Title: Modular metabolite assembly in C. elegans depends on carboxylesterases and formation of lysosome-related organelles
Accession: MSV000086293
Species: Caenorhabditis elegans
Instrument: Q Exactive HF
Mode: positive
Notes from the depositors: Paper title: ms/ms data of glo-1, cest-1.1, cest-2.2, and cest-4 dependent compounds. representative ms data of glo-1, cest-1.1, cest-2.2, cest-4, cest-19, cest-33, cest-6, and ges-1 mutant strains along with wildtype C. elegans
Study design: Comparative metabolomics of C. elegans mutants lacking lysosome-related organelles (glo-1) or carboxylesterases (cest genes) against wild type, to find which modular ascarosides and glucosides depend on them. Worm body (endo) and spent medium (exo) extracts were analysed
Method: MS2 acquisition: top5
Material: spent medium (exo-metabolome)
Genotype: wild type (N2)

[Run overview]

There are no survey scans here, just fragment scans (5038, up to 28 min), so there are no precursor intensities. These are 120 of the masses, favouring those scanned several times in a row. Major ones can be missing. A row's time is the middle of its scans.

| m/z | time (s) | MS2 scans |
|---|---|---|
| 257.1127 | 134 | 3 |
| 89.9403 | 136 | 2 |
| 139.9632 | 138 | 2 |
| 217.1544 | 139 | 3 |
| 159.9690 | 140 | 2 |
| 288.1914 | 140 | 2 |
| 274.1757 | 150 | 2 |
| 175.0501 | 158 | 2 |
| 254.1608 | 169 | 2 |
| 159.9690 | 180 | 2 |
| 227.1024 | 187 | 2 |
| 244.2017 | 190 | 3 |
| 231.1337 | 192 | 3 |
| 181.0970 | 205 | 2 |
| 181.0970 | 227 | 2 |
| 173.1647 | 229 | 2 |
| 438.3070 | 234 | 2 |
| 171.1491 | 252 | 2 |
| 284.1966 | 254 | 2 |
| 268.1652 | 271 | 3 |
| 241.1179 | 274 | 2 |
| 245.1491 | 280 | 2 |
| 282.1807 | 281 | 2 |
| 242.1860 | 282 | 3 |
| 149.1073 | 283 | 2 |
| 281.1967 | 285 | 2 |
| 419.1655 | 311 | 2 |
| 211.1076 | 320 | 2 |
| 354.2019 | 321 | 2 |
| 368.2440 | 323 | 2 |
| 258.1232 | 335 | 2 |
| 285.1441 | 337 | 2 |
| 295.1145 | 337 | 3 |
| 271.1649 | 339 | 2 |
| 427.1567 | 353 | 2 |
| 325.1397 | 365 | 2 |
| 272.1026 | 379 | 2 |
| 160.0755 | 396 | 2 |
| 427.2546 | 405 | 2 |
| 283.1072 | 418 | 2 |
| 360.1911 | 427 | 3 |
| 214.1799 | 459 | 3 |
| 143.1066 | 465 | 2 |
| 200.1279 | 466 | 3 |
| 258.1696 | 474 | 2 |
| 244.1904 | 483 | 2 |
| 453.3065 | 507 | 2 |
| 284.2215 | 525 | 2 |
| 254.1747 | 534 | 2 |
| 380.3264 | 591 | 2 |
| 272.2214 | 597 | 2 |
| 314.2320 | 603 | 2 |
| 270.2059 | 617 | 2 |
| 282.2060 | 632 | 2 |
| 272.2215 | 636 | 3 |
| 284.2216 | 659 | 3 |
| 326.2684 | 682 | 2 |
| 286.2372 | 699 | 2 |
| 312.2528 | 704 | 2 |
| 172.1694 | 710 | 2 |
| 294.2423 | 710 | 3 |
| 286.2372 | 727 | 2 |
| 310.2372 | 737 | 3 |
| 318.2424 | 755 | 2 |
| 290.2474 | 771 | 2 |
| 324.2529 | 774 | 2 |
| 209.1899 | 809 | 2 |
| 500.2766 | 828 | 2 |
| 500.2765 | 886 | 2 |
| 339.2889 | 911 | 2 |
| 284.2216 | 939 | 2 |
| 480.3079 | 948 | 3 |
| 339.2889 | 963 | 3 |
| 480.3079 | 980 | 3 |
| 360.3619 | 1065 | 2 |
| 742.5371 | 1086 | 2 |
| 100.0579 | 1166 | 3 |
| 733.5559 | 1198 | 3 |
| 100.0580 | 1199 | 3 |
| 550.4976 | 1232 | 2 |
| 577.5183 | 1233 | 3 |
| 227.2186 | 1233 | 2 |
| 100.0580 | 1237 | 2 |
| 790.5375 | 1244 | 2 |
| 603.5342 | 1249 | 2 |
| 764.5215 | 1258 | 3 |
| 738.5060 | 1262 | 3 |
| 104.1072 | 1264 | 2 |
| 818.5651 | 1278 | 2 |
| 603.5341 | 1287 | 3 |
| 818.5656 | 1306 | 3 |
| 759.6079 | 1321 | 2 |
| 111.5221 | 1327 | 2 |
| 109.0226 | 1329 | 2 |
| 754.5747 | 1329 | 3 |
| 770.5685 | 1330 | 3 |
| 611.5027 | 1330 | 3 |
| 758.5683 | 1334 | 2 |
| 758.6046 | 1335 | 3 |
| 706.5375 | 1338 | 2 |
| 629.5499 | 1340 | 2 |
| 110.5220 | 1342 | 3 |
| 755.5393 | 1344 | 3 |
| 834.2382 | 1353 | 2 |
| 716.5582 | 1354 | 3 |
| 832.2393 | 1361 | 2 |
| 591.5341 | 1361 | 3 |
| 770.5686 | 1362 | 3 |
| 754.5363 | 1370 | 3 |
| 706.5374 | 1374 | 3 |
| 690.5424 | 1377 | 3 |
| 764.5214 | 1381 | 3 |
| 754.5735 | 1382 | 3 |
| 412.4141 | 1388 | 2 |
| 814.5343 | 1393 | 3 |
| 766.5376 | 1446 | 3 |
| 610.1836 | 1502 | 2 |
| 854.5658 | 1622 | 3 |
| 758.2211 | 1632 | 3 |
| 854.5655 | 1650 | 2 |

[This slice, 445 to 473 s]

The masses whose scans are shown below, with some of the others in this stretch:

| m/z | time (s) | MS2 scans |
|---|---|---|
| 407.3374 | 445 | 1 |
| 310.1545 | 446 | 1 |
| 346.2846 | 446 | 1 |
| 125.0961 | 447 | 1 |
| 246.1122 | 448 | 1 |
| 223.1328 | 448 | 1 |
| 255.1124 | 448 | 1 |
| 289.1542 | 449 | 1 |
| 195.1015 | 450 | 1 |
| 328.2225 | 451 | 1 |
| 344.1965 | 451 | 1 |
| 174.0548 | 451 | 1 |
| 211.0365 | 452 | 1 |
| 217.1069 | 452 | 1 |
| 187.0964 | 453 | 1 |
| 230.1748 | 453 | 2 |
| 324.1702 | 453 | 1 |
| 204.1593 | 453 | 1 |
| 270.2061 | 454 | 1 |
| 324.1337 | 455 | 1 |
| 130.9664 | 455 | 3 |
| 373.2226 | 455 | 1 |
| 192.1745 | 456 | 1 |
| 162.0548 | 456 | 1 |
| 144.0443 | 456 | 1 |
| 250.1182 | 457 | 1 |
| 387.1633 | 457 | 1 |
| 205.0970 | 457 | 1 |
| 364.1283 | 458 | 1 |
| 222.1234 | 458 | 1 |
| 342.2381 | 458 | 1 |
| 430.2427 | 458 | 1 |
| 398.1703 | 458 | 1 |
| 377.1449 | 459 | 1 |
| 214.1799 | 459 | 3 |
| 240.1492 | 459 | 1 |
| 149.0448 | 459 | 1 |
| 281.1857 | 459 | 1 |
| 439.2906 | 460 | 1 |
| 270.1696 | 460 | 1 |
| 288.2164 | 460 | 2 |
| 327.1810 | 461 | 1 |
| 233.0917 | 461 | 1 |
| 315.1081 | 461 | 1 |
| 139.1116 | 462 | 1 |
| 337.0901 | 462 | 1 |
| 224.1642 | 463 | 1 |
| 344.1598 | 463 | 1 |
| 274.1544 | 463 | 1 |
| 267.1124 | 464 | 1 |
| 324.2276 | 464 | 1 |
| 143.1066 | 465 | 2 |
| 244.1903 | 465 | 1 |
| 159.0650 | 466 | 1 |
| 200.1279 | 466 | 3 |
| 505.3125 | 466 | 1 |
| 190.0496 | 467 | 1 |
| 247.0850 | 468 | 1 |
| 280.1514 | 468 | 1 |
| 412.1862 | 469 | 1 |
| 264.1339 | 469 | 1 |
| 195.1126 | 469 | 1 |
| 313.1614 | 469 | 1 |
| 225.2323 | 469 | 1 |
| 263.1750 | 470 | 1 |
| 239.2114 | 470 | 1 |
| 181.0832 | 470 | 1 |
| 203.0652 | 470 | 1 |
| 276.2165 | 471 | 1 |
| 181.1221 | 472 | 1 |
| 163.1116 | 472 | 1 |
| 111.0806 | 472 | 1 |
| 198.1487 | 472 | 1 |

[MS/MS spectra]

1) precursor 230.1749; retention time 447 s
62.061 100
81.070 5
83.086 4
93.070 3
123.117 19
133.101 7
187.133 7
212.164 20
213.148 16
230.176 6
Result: Likely formula C12H23NO3 ([M+H]+, ion C12H24NO3+). (p = 0.97). Likely class: Organonitrogen compounds.
Fragment ions:
- 62.061: C2H8NO+
- 81.070: C6H9+
- 123.117: C9H15+
- 133.101: C10H13+
- 187.133: C10H19O3+ (loss of C2H5N)
- 212.164: C12H22NO2+ (loss of H2O)
- 213.148: C12H21O3+ (loss of NH3)
- 230.176: C12H24NO3+ precursor

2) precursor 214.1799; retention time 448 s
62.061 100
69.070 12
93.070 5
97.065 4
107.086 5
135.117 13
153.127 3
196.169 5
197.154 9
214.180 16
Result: Ion formula C12H24NO2+; adduct and structure open. (p = 1.00). Likely class: Organonitrogen compounds.
Fragment ions:
- 62.061: C2H8NO+
- 69.070: C5H9+
- 93.070: C7H9+
- 97.065: C6H9O+
- 107.086: C8H11+
- 135.117: C10H15+
- 196.169: C12H22NO+ (loss of H2O)
- 197.154: C12H21O2+ (loss of NH3)
- 214.180: C12H24NO2+ precursor

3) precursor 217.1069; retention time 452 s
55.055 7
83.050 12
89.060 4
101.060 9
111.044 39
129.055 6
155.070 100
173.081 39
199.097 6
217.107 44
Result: Ion formula C10H17O5+; adduct and structure open. (p = 0.99).
Fragment ions:
- 55.055: C4H7+
- 83.050: C5H7O+
- 89.060: C4H9O2+
- 101.060: C5H9O2+
- 111.044: C6H7O2+
- 129.055: C6H9O3+ (loss of C4H8O2)
- 155.070: C8H11O3+ (loss of C2H6O2)
- 173.081: C8H13O4+ (loss of C2H4O)
- 199.097: C10H15O4+ (loss of H2O)
- 217.107: C10H17O5+ precursor

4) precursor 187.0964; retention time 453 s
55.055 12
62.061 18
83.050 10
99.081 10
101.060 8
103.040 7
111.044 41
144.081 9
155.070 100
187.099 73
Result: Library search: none. Formula: undetermined. Mass differences fit CH4O to 155.070, C5H8O4 to 55.055. Fragments with one fitting formula: 155.070 C8H11O3+, 144.081 C10H10N+, 111.044 C6H7O2+, 103.040 C4H7O3+, 101.060 C5H9O2+, 99.081 C6H11O+, 83.050 C5H7O+.

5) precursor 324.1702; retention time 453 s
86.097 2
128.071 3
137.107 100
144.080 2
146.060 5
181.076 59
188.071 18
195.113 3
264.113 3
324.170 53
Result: Ion formula probably C19H22N3O2+. (p = 0.59).
Fragment ions:
- 137.107: C8H13N2+
- 146.060: C9H8NO+
- 181.076: C12H9N2+
- 188.071: C11H10NO2+
- 324.170: C19H22N3O2+ precursor

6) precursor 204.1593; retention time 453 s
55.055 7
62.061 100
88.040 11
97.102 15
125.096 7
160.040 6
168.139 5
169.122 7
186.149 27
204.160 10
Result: Likely formula C10H21NO3 ([M+H]+, ion C10H22NO3+). (p = 0.97). Likely class: Organonitrogen compounds.
Fragment ions:
- 55.055: C4H7+
- 62.061: C2H8NO+
- 88.040: C3H6NO2+
- 97.102: C7H13+
- 125.096: C8H13O+
- 168.139: C10H18NO+ (loss of 2 H2O)
- 169.122: C10H17O2+ (loss of H2O + NH3)
- 186.149: C10H20NO2+ (loss of H2O)
- 204.160: C10H22NO3+ precursor
Chance of each structure for C10H21NO3 [M+H]+:
- 0.13 CCCCCC(O)CC(=O)NCCO (in silico)
- 0.87 something else

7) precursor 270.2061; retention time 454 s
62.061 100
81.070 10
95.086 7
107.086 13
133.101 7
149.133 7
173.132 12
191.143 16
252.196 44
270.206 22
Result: Tentatively the lipid NAE 13:2;O (C15H27NO3, [M+H]+). (p = 0.77).
Fragment ions:
- 62.061: C2H8NO+
- 81.070: C6H9+
- 95.086: C7H11+
- 107.086: C8H11+
- 133.101: C10H13+
- 149.133: C11H17+
- 173.132: C13H17+
- 191.143: C13H19O+
- 252.196: C15H26NO2+ (loss of H2O)
- 270.206: C15H28NO3+ precursor

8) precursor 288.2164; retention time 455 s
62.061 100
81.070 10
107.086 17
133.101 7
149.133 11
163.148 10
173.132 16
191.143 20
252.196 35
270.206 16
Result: Ion formula C15H30NO4+; adduct and structure open. (p = 1.00).
Fragment ions:
- 62.061: C2H8NO+
- 81.070: C6H9+
- 107.086: C8H11+
- 133.101: C10H13+
- 149.133: C11H17+
- 163.148: C12H19+
- 173.132: C13H17+
- 191.143: C13H19O+
- 252.196: C15H26NO2+ (loss of 2 H2O)
- 270.206: C15H28NO3+ (loss of H2O)

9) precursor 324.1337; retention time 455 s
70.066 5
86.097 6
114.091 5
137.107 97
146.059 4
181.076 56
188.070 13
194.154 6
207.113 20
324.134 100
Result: Ion formula probably C18H18N3O3+. (p = 0.58).
Fragment ions:
- 70.066: C4H8N+
- 114.091: C6H12NO+
- 137.107: C8H13N2+
- 181.076: C12H9N2+
- 188.070: C11H10NO2+
- 324.134: C18H18N3O3+ precursor

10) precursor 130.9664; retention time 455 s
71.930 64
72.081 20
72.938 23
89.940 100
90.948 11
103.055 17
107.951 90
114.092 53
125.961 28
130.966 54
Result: Reads as inorganic or metal-containing ion. (p = 0.80)

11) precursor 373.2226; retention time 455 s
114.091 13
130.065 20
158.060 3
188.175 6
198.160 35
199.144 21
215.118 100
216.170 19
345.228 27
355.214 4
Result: Ion formula probably C20H29N4O3+. (p = 0.57).
Fragment ions:
- 114.091: C6H12NO+
- 130.065: C9H8N+
- 198.160: C10H20N3O+
- 199.144: C10H19N2O2+
- 215.118: C13H15N2O+
- 216.170: C10H22N3O2+
- 355.214: C20H27N4O2+ (loss of H2O)

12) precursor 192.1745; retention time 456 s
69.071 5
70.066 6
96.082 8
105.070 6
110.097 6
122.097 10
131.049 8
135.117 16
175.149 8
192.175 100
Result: Ion formula C13H22N+; adduct and structure open. (p = 0.98).
Fragment ions:
- 69.071: C5H9+
- 70.066: C4H8N+
- 96.082: C6H10N+ (loss of C7H12)
- 105.070: C8H9+ (loss of C5H13N)
- 110.097: C7H12N+ (loss of C6H10)
- 122.097: C8H12N+ (loss of C5H10)
- 135.117: C10H15+ (loss of C3H7N)
- 175.149: C13H19+ (loss of NH3)
- 192.175: C13H22N+ precursor

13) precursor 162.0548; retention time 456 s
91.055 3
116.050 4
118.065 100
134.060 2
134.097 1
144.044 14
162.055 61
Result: [M+H]+, C9H7NO2, O=C(O)c1c[nH]c2ccccc12, Indole-3-carboxylic acid [level 2]. (Organoheterocyclic compounds > Indoles and derivatives).
Fragment ions:
- 91.055: C7H7+ (loss of C2HNO2)
- 116.050: C8H6N+ (loss of CH2O2)
- 118.065: C8H8N+ (loss of CO2)
- 134.060: C8H8NO+ (loss of CO)
- 144.044: C9H6NO+ (loss of H2O)
- 162.055: C9H8NO2+ precursor

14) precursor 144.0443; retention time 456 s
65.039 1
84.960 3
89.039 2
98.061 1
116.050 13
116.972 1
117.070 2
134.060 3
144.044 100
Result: Appears at about the same time as scan 13, and together they fit one molecule, C9H7NO2, as [M+H]+ there and [M+H-H2O]+ here. So this ion is probably C9H6NO+.
Fragment ions:
- 89.039: C7H5+ (loss of C2HNO)
- 116.050: C8H6N+ (loss of CO)
- 144.044: C9H6NO+ precursor

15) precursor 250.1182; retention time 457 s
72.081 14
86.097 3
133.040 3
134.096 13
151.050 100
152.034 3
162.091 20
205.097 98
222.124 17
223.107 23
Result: Ion formula probably C12H16N3O3+. Another ion of the same compound would help confirm this. (p = 0.77).
Fragment ions:
- 72.081: C4H10N+
- 134.096: C9H12N+
- 151.050: C7H7N2O2+ (loss of C5H9NO)
- 162.091: C10H12NO+ (loss of C2H4N2O2)
- 205.097: C11H13N2O2+ (loss of CH3NO)
- 222.124: C11H16N3O2+ (loss of CO)
- 223.107: C11H15N2O3+ (loss of HCN)

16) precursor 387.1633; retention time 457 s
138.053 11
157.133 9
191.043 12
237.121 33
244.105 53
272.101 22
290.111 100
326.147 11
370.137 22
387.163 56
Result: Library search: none. Formula: undetermined.

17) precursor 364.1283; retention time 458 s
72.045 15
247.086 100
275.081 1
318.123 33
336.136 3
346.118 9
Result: Ion formula C20H18N3O4+; adduct and structure open.

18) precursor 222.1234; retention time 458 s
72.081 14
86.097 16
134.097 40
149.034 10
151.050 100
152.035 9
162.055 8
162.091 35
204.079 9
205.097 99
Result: Ion formula probably C11H16N3O2+. (p = 0.89).
Fragment ions:
- 72.081: C4H10N+
- 86.097: C5H12N+
- 134.097: C9H12N+ (loss of C2H4N2O2)
- 149.034: C7H5N2O2+ (loss of C4H11N)
- 151.050: C7H7N2O2+ (loss of C4H9N)
- 162.055: C9H8NO2+ (loss of C2H8N2)
- 162.091: C10H12NO+ (loss of CH4N2O)
- 205.097: C11H13N2O2+ (loss of NH3)

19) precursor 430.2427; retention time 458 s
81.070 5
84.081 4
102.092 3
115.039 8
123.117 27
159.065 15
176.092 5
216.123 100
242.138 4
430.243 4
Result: Tentatively COC(=O)CCC(=O)OCCN1C(C)(C)CC(OC(=O)CCC(=O)OC)CC1(C)C or a related isomer (C21H35NO8, [M+H]+). (p = 0.53). Likely class: Carboxylic acids and derivatives.
Fragment ions:
- 81.070: C6H9+
- 115.039: C5H7O3+
- 123.117: C9H15+
- 159.065: C7H11O4+
- 176.092: C7H14NO4+
- 216.123: C10H18NO4+
- 430.243: C21H36NO8+ precursor
Chance of each structure for C21H35NO8 [M+H]+:
- 0.46 COC(=O)CCC(=O)OCCN1C(C)(C)CC(OC(=O)CCC(=O)OC)CC1(C)C
- 0.54 something else

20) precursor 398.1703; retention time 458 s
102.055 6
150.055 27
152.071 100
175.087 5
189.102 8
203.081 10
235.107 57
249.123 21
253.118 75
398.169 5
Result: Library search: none. Formula: undetermined. Fragments with one fitting formula: 152.071 C8H10NO2+, 102.055 C4H8NO2+.

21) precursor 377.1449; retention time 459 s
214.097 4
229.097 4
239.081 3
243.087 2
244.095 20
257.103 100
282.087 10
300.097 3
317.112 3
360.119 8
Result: Riboflavin, Cc1cc2nc3c(=O)[nH]c(=O)nc-3n(CC(O)C(O)C(O)CO)c2cc1C or a close isomer (C17H20N4O6, [M+H]+). (p = 0.92). Likely class: Pteridines and derivatives.
Fragment ions:
- 214.097: C12H12N3O+
- 360.119: C17H18N3O6+ (loss of NH3)
Chance of each structure for C17H20N4O6 [M+H]+:
- 0.49 Riboflavin, Cc1cc2nc3c(=O)[nH]c(=O)nc-3n(CC(O)C(O)C(O)CO)c2cc1C
- 0.51 something else

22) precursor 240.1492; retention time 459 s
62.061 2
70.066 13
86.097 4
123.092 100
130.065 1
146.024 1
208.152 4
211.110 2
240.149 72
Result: Ion formula C15H18N3+; adduct and structure open. (p = 0.90). Likely class: Indoles and derivatives.
Fragment ions:
- 70.066: C4H8N+
- 123.092: C7H11N2+
- 240.149: C15H18N3+ precursor

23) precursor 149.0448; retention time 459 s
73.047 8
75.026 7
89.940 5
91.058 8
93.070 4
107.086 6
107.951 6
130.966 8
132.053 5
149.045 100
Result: The ion at 75.026 would be the monomer if this is a proton-bound dimer. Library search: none. Formula: undetermined.

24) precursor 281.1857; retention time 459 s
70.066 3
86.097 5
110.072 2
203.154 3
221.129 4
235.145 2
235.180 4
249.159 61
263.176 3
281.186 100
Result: Ion formula C15H25N2O3+; adduct and structure open.

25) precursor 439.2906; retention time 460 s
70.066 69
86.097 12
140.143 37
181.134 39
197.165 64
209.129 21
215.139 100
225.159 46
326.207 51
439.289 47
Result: Likely formula C22H38N4O5 ([M+H]+, ion C22H39N4O5+). (p = 0.94). Likely class: Carboxylic acids and derivatives.
Fragment ions:
- 70.066: C4H8N+
- 86.097: C5H12N+
- 140.143: C9H18N+
- 181.134: C10H17N2O+
- 197.165: C11H21N2O+
- 209.129: C11H17N2O2+
- 215.139: C10H19N2O3+
- 439.289: C22H39N4O5+ precursor

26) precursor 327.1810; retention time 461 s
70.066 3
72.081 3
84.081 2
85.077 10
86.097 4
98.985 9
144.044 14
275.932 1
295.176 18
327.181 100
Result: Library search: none. Formula: undetermined. Fragments with one fitting formula: 144.044 C9H6NO+, 86.097 C5H12N+, 85.077 C4H9N2+, 84.081 C5H10N+, 72.081 C4H10N+, 70.066 C4H8N+. Often a marker: 86.097 (leucine or isoleucine immonium), 70.066 (proline immonium); isomers are possible.

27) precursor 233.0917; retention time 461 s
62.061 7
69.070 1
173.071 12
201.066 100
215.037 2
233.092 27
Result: Likely formula C12H12N2O3 ([M+H]+, ion C12H13N2O3+). (p = 0.98).
Fragment ions:
- 62.061: C2H8NO+
- 173.071: C10H9N2O+ (loss of C2H4O2)
- 201.066: C11H9N2O2+ (loss of CH4O)
- 233.092: C12H13N2O3+ precursor
Chance of each structure for C12H12N2O3 [M+H]+:
- 0.13 methyl 3-(4-oxo-4aH-quinazolin-2-yl)propanoate, COC(=O)CCC1=NC(=O)C2C=CC=CC2=N1
- 0.12 methyl 3-(3-oxo-4H-quinoxalin-2-yl)propanoate, COC(=O)CCc1nc2ccccc2[nH]c1=O
- 0.05 methyl 2-(2-oxo-1,5-dihydro-1,5-benzodiazepin-4-yl)acetate, COC(=O)CC1=CC(=O)Nc2ccccc2N1
- 0.70 something else

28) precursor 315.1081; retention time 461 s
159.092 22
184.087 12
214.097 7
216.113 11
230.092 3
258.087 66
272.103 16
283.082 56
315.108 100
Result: Likely formula C15H14N4O4 ([M+H]+, ion C15H15N4O4+). (p = 0.97). Likely class: Pteridines and derivatives.
Fragment ions:
- 159.092: C10H11N2+
- 184.087: C11H10N3+
- 216.113: C12H14N3O+ (loss of C3HNO3)
- 230.092: C12H12N3O2+ (loss of C3H3NO2)
- 258.087: C13H12N3O3+ (loss of C2H3NO)
- 315.108: C15H15N4O4+ precursor

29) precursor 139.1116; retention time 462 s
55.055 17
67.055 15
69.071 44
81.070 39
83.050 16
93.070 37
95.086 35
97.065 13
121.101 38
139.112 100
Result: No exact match. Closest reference: 10-Hydroxydecanoic acid, O=C(O)CCCCCCCCCO ([M+H-2H2O]+ 153.1274), shifted by -14.0157 (-CH2). That gives C9H15O+. Treat the relationship as a lead only.
Fragment ions:
- 55.055: C4H7+ (loss of C5H8O)
- 67.055: C5H7+ (loss of C4H8O)
- 69.071: C5H9+ (loss of C4H6O)
- 81.070: C6H9+ (loss of C3H6O)
- 83.050: C5H7O+ (loss of C4H8)
- 93.070: C7H9+ (loss of C2H6O)
- 95.086: C7H11+ (loss of C2H4O)
- 97.065: C6H9O+ (loss of C3H6)
- 121.101: C9H13+ (loss of H2O)
- 139.112: C9H15O+ precursor

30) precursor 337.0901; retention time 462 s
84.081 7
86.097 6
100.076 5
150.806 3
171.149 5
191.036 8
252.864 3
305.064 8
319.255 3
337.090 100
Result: Elutes with scan 28, and together they fit one molecule, C15H14N4O4, as [M+H]+ there and [M+Na]+ here. The ion is then C15H14N4NaO4+.

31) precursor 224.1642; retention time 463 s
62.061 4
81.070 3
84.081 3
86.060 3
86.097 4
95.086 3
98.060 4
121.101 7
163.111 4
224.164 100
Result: Ion formula C13H22NO2+; adduct and structure open. (p = 0.97).
Fragment ions:
- 62.061: C2H8NO+
- 81.070: C6H9+
- 84.081: C5H10N+
- 86.060: C4H8NO+
- 86.097: C5H12N+
- 95.086: C7H11+
- 98.060: C5H8NO+
- 121.101: C9H13+
- 224.164: C13H22NO2+ precursor

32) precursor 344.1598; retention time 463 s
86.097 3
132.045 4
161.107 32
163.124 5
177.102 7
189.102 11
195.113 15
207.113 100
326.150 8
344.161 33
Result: Ion formula probably C18H22N3O4+. (p = 0.68).
Fragment ions:
- 161.107: C10H13N2+
- 163.124: C10H15N2+
- 177.102: C10H13N2O+
- 189.102: C11H13N2O+
- 195.113: C10H15N2O2+
- 207.113: C11H15N2O2+
- 326.150: C18H20N3O3+ (loss of H2O)
- 344.161: C18H22N3O4+ precursor

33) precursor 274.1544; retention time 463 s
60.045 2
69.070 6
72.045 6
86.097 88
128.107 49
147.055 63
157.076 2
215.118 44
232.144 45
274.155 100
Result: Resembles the [M+H]+ spectrum of a known compound (COc1cc(NC(C)CCCNC(C)=O)c2ncccc2c1, m/z 302.1863); the precursor differs by -C2H4. Likely C15H19N3O2, observed as [M+H]+. The link is tentative.
Fragment ions:
- 60.045: C2H6NO+
- 69.070: C5H9+
- 72.045: C3H6NO+
- 86.097: C5H12N+
- 128.107: C7H14NO+
- 147.055: C8H7N2O+
- 215.118: C13H15N2O+ (loss of C2H5NO)
- 274.155: C15H20N3O2+ precursor

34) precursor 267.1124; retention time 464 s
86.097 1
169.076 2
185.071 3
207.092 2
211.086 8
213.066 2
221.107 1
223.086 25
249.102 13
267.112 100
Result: Likely formula C16H14N2O2 ([M+H]+, ion C16H15N2O2+). (p = 0.97).
Fragment ions:
- 169.076: C11H9N2+ (loss of C5H6O2)
- 185.071: C11H9N2O+ (loss of C5H6O)
- 207.092: C14H11N2+ (loss of C2H4O2)
- 211.086: C13H11N2O+ (loss of C3H4O)
- 213.066: C12H9N2O2+ (loss of C4H6)
- 223.086: C14H11N2O+ (loss of C2H4O)
- 267.112: C16H15N2O2+ precursor
Chance of each structure for C16H14N2O2 [M+H]+:
- 0.11 O=CCCCC(=O)c1nccc2c1[nH]c1ccccc12 (in silico)
- 0.05 CC(=O)CCC(=O)c1nccc2c1[nH]c1ccccc12 (in silico)
- 0.84 something else

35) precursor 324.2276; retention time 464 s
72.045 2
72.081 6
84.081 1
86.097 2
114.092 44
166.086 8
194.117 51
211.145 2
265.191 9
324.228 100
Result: Likely formula C17H29N3O3 ([M+H]+, ion C17H30N3O3+). (p = 0.90).
Fragment ions:
- 72.045: C3H6NO+
- 72.081: C4H10N+
- 114.092: C6H12NO+
- 166.086: C9H12NO2+
- 194.117: C11H16NO2+
- 324.228: C17H30N3O3+ precursor

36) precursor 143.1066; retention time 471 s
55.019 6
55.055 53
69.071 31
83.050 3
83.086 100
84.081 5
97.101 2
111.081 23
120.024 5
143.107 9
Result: Ion formula C8H15O2+; adduct and structure open. (p = 1.00).
Fragment ions:
- 55.019: C3H3O+ (loss of C5H12O)
- 55.055: C4H7+ (loss of C4H8O2)
- 69.071: C5H9+ (loss of C3H6O2)
- 83.086: C6H11+ (loss of C2H4O2)
- 111.081: C7H11O+ (loss of CH4O)
- 143.107: C8H15O2+ precursor

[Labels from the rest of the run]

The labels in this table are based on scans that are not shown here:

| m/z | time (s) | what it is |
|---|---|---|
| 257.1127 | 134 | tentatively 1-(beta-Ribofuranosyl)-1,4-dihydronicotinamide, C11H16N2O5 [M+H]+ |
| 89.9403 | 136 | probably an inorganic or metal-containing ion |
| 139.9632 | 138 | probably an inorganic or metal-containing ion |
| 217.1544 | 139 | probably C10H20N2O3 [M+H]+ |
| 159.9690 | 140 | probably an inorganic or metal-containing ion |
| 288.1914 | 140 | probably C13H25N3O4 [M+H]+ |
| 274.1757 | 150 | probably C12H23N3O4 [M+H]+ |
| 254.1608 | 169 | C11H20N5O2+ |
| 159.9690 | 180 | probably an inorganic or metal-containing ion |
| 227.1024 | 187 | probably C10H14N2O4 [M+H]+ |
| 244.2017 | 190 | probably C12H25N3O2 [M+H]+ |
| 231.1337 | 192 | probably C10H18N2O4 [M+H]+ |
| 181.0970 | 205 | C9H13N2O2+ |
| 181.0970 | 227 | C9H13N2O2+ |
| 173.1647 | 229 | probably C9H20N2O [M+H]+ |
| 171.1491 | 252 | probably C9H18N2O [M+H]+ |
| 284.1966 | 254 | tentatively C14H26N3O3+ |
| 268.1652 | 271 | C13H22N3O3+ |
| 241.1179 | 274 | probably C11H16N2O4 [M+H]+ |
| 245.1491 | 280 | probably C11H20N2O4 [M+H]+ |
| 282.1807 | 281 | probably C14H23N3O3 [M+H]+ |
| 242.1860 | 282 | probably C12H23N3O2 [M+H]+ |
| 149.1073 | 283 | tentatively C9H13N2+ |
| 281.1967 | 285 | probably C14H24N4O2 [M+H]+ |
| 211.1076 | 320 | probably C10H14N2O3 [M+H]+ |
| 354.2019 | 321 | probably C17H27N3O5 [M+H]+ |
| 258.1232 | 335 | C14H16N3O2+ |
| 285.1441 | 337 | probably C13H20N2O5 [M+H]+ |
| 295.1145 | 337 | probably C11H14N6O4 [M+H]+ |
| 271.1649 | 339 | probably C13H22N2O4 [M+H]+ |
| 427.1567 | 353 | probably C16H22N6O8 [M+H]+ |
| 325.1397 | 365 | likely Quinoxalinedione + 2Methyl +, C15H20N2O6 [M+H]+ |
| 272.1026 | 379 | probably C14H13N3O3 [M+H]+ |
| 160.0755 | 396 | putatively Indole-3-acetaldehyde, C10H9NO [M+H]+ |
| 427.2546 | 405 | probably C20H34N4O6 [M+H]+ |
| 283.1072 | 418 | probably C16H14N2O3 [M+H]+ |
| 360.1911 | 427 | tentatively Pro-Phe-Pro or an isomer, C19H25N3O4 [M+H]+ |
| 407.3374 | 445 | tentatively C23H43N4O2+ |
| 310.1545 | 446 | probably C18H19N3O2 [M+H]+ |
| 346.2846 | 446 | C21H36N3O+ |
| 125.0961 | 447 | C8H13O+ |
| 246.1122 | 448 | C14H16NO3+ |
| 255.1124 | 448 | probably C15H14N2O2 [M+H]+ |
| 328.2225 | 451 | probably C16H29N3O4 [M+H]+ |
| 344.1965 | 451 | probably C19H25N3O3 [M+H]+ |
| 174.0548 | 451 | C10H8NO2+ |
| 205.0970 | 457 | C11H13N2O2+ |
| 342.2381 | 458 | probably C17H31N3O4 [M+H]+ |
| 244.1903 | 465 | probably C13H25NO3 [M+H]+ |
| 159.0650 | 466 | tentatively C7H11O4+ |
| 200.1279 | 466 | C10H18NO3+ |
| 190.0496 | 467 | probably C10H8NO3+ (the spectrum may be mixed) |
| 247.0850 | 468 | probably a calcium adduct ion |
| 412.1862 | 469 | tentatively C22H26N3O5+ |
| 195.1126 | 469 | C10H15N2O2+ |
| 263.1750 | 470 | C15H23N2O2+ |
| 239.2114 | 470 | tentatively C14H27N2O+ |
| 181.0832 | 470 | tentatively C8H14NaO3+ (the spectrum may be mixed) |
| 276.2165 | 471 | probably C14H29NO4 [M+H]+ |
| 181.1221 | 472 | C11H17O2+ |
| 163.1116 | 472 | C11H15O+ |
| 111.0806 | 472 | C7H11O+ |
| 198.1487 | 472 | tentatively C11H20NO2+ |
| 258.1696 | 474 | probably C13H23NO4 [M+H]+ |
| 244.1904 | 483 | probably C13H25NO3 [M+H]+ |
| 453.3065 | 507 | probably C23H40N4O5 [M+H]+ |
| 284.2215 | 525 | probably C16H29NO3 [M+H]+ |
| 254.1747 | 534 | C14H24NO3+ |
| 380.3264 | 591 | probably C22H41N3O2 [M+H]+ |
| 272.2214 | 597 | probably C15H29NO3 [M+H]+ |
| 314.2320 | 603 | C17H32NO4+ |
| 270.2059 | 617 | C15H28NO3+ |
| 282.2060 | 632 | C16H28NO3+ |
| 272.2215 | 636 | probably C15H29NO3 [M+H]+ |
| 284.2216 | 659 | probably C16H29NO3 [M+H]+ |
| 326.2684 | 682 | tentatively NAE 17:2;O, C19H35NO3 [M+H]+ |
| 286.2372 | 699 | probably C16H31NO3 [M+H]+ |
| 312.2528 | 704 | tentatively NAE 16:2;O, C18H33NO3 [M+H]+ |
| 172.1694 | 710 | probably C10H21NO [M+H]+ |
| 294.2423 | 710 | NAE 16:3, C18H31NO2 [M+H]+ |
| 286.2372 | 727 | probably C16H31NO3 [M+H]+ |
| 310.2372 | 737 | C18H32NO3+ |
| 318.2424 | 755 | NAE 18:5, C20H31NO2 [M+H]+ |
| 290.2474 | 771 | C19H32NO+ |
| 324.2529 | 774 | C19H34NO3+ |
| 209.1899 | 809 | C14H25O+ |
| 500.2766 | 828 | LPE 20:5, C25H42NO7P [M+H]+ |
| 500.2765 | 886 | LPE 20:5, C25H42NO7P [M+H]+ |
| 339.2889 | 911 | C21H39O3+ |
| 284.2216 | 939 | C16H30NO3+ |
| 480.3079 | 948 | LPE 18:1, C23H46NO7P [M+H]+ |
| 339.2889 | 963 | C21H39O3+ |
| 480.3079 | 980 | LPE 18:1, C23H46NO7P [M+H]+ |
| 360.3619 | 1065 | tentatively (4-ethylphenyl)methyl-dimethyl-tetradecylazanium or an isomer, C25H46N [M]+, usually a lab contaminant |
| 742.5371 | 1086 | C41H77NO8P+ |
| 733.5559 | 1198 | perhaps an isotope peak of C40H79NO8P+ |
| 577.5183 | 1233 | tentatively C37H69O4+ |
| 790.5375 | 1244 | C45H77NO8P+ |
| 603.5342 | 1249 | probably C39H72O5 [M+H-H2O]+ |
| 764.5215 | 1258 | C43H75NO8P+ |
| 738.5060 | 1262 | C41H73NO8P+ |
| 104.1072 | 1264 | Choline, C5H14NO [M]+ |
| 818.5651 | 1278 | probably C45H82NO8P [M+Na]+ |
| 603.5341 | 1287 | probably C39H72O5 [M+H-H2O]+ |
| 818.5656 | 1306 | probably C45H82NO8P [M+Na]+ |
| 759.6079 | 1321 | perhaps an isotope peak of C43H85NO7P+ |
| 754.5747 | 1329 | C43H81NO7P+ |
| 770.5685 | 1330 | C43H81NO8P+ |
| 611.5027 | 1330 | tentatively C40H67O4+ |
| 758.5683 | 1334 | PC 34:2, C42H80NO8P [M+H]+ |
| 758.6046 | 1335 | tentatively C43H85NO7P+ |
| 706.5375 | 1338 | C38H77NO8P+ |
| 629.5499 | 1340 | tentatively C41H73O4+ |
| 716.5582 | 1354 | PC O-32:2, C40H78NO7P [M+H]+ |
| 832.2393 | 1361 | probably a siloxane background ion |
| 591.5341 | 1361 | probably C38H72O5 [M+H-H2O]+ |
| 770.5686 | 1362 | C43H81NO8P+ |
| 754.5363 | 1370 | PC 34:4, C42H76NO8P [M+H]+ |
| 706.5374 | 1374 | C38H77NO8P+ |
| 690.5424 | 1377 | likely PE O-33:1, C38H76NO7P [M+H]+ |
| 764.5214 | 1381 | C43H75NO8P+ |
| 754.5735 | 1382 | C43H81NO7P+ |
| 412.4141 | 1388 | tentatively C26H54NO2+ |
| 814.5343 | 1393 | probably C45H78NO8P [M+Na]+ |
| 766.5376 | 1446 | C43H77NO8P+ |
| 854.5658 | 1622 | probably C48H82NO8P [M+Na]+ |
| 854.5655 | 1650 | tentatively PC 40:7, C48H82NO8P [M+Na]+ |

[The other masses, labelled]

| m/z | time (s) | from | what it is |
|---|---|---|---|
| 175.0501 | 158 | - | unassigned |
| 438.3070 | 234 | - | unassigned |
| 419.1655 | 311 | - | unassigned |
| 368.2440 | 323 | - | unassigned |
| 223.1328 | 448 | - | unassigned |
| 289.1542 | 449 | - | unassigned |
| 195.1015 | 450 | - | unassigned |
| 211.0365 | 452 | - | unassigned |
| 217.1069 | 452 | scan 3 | C10H17O5+ |
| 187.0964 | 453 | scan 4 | unassigned |
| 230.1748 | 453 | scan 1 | probably C12H23NO3 [M+H]+ |
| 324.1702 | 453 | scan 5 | tentatively C19H22N3O2+ |
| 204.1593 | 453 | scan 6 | probably C10H21NO3 [M+H]+ |
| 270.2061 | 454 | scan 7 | tentatively NAE 13:2;O, C15H27NO3 [M+H]+ |
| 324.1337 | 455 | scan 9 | tentatively C18H18N3O3+ |
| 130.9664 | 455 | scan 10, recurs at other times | probably an inorganic or metal-containing ion (perhaps background, or a peak's tail) |
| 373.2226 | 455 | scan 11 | tentatively C20H29N4O3+ |
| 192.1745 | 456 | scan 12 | C13H22N+ |
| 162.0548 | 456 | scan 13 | putatively Indole-3-carboxylic acid, C9H7NO2 [M+H]+ |
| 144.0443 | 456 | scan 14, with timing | probably [M+H-H2O]+ of the molecule that gives 162.0548 (putatively Indole-3-carboxylic acid) |
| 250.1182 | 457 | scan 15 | tentatively C12H16N3O3+ |
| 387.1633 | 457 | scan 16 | unassigned |
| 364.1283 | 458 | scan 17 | probably C20H18N3O4+ |
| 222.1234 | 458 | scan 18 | tentatively C11H16N3O2+ |
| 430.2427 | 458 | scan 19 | tentatively COC(=O)CCC(=O)OCCN1C(C)(C)CC(OC(=O)CCC(=O)OC)CC1(C)C or an isomer, C21H35NO8 [M+H]+, usually a lab contaminant |
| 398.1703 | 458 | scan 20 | unassigned |
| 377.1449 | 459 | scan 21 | Riboflavin or an isomer, C17H20N4O6 [M+H]+ |
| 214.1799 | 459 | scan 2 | C12H24NO2+ |
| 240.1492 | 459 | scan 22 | C15H18N3+ |
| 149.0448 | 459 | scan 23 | unassigned |
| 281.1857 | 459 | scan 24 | probably C15H25N2O3+ |
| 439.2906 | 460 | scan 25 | probably C22H38N4O5 [M+H]+ |
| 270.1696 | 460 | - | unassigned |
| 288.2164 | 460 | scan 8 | C15H30NO4+ |
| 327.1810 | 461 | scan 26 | unassigned |
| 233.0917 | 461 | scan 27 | probably C12H12N2O3 [M+H]+ |
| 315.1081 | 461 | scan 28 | probably C15H14N4O4 [M+H]+ |
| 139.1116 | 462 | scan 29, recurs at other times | C9H15O+ (perhaps background, or a peak's tail) |
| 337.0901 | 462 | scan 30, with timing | probably [M+Na]+ of the molecule that gives 315.1081 (C15H14N4O4) |
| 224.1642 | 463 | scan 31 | C13H22NO2+ |
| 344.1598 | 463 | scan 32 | tentatively C18H22N3O4+ |
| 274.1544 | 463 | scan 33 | probably C15H19N3O2 [M+H]+ |
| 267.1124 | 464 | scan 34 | probably C16H14N2O2 [M+H]+ |
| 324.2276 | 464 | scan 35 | probably C17H29N3O3 [M+H]+ |
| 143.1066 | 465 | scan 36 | C8H15O2+ |
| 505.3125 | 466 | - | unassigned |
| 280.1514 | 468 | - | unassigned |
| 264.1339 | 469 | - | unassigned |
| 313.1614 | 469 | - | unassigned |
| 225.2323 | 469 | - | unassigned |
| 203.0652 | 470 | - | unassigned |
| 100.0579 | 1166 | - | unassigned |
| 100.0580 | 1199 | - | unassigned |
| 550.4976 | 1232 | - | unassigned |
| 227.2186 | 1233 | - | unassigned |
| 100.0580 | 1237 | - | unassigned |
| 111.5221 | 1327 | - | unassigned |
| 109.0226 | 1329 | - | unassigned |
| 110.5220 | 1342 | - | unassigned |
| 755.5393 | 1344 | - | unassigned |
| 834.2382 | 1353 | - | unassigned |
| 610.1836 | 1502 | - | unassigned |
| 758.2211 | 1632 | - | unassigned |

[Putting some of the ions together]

- At 456 s, 2 masses probably come from one molecule, putatively Indole-3-carboxylic acid (C9H7NO2): 162.0548 [M+H]+ and 144.0443 [M+H-H2O]+.
- At 461 s, 2 masses probably come from one molecule, C15H14N4O4: 315.1081 [M+H]+ and 337.0901 [M+Na]+.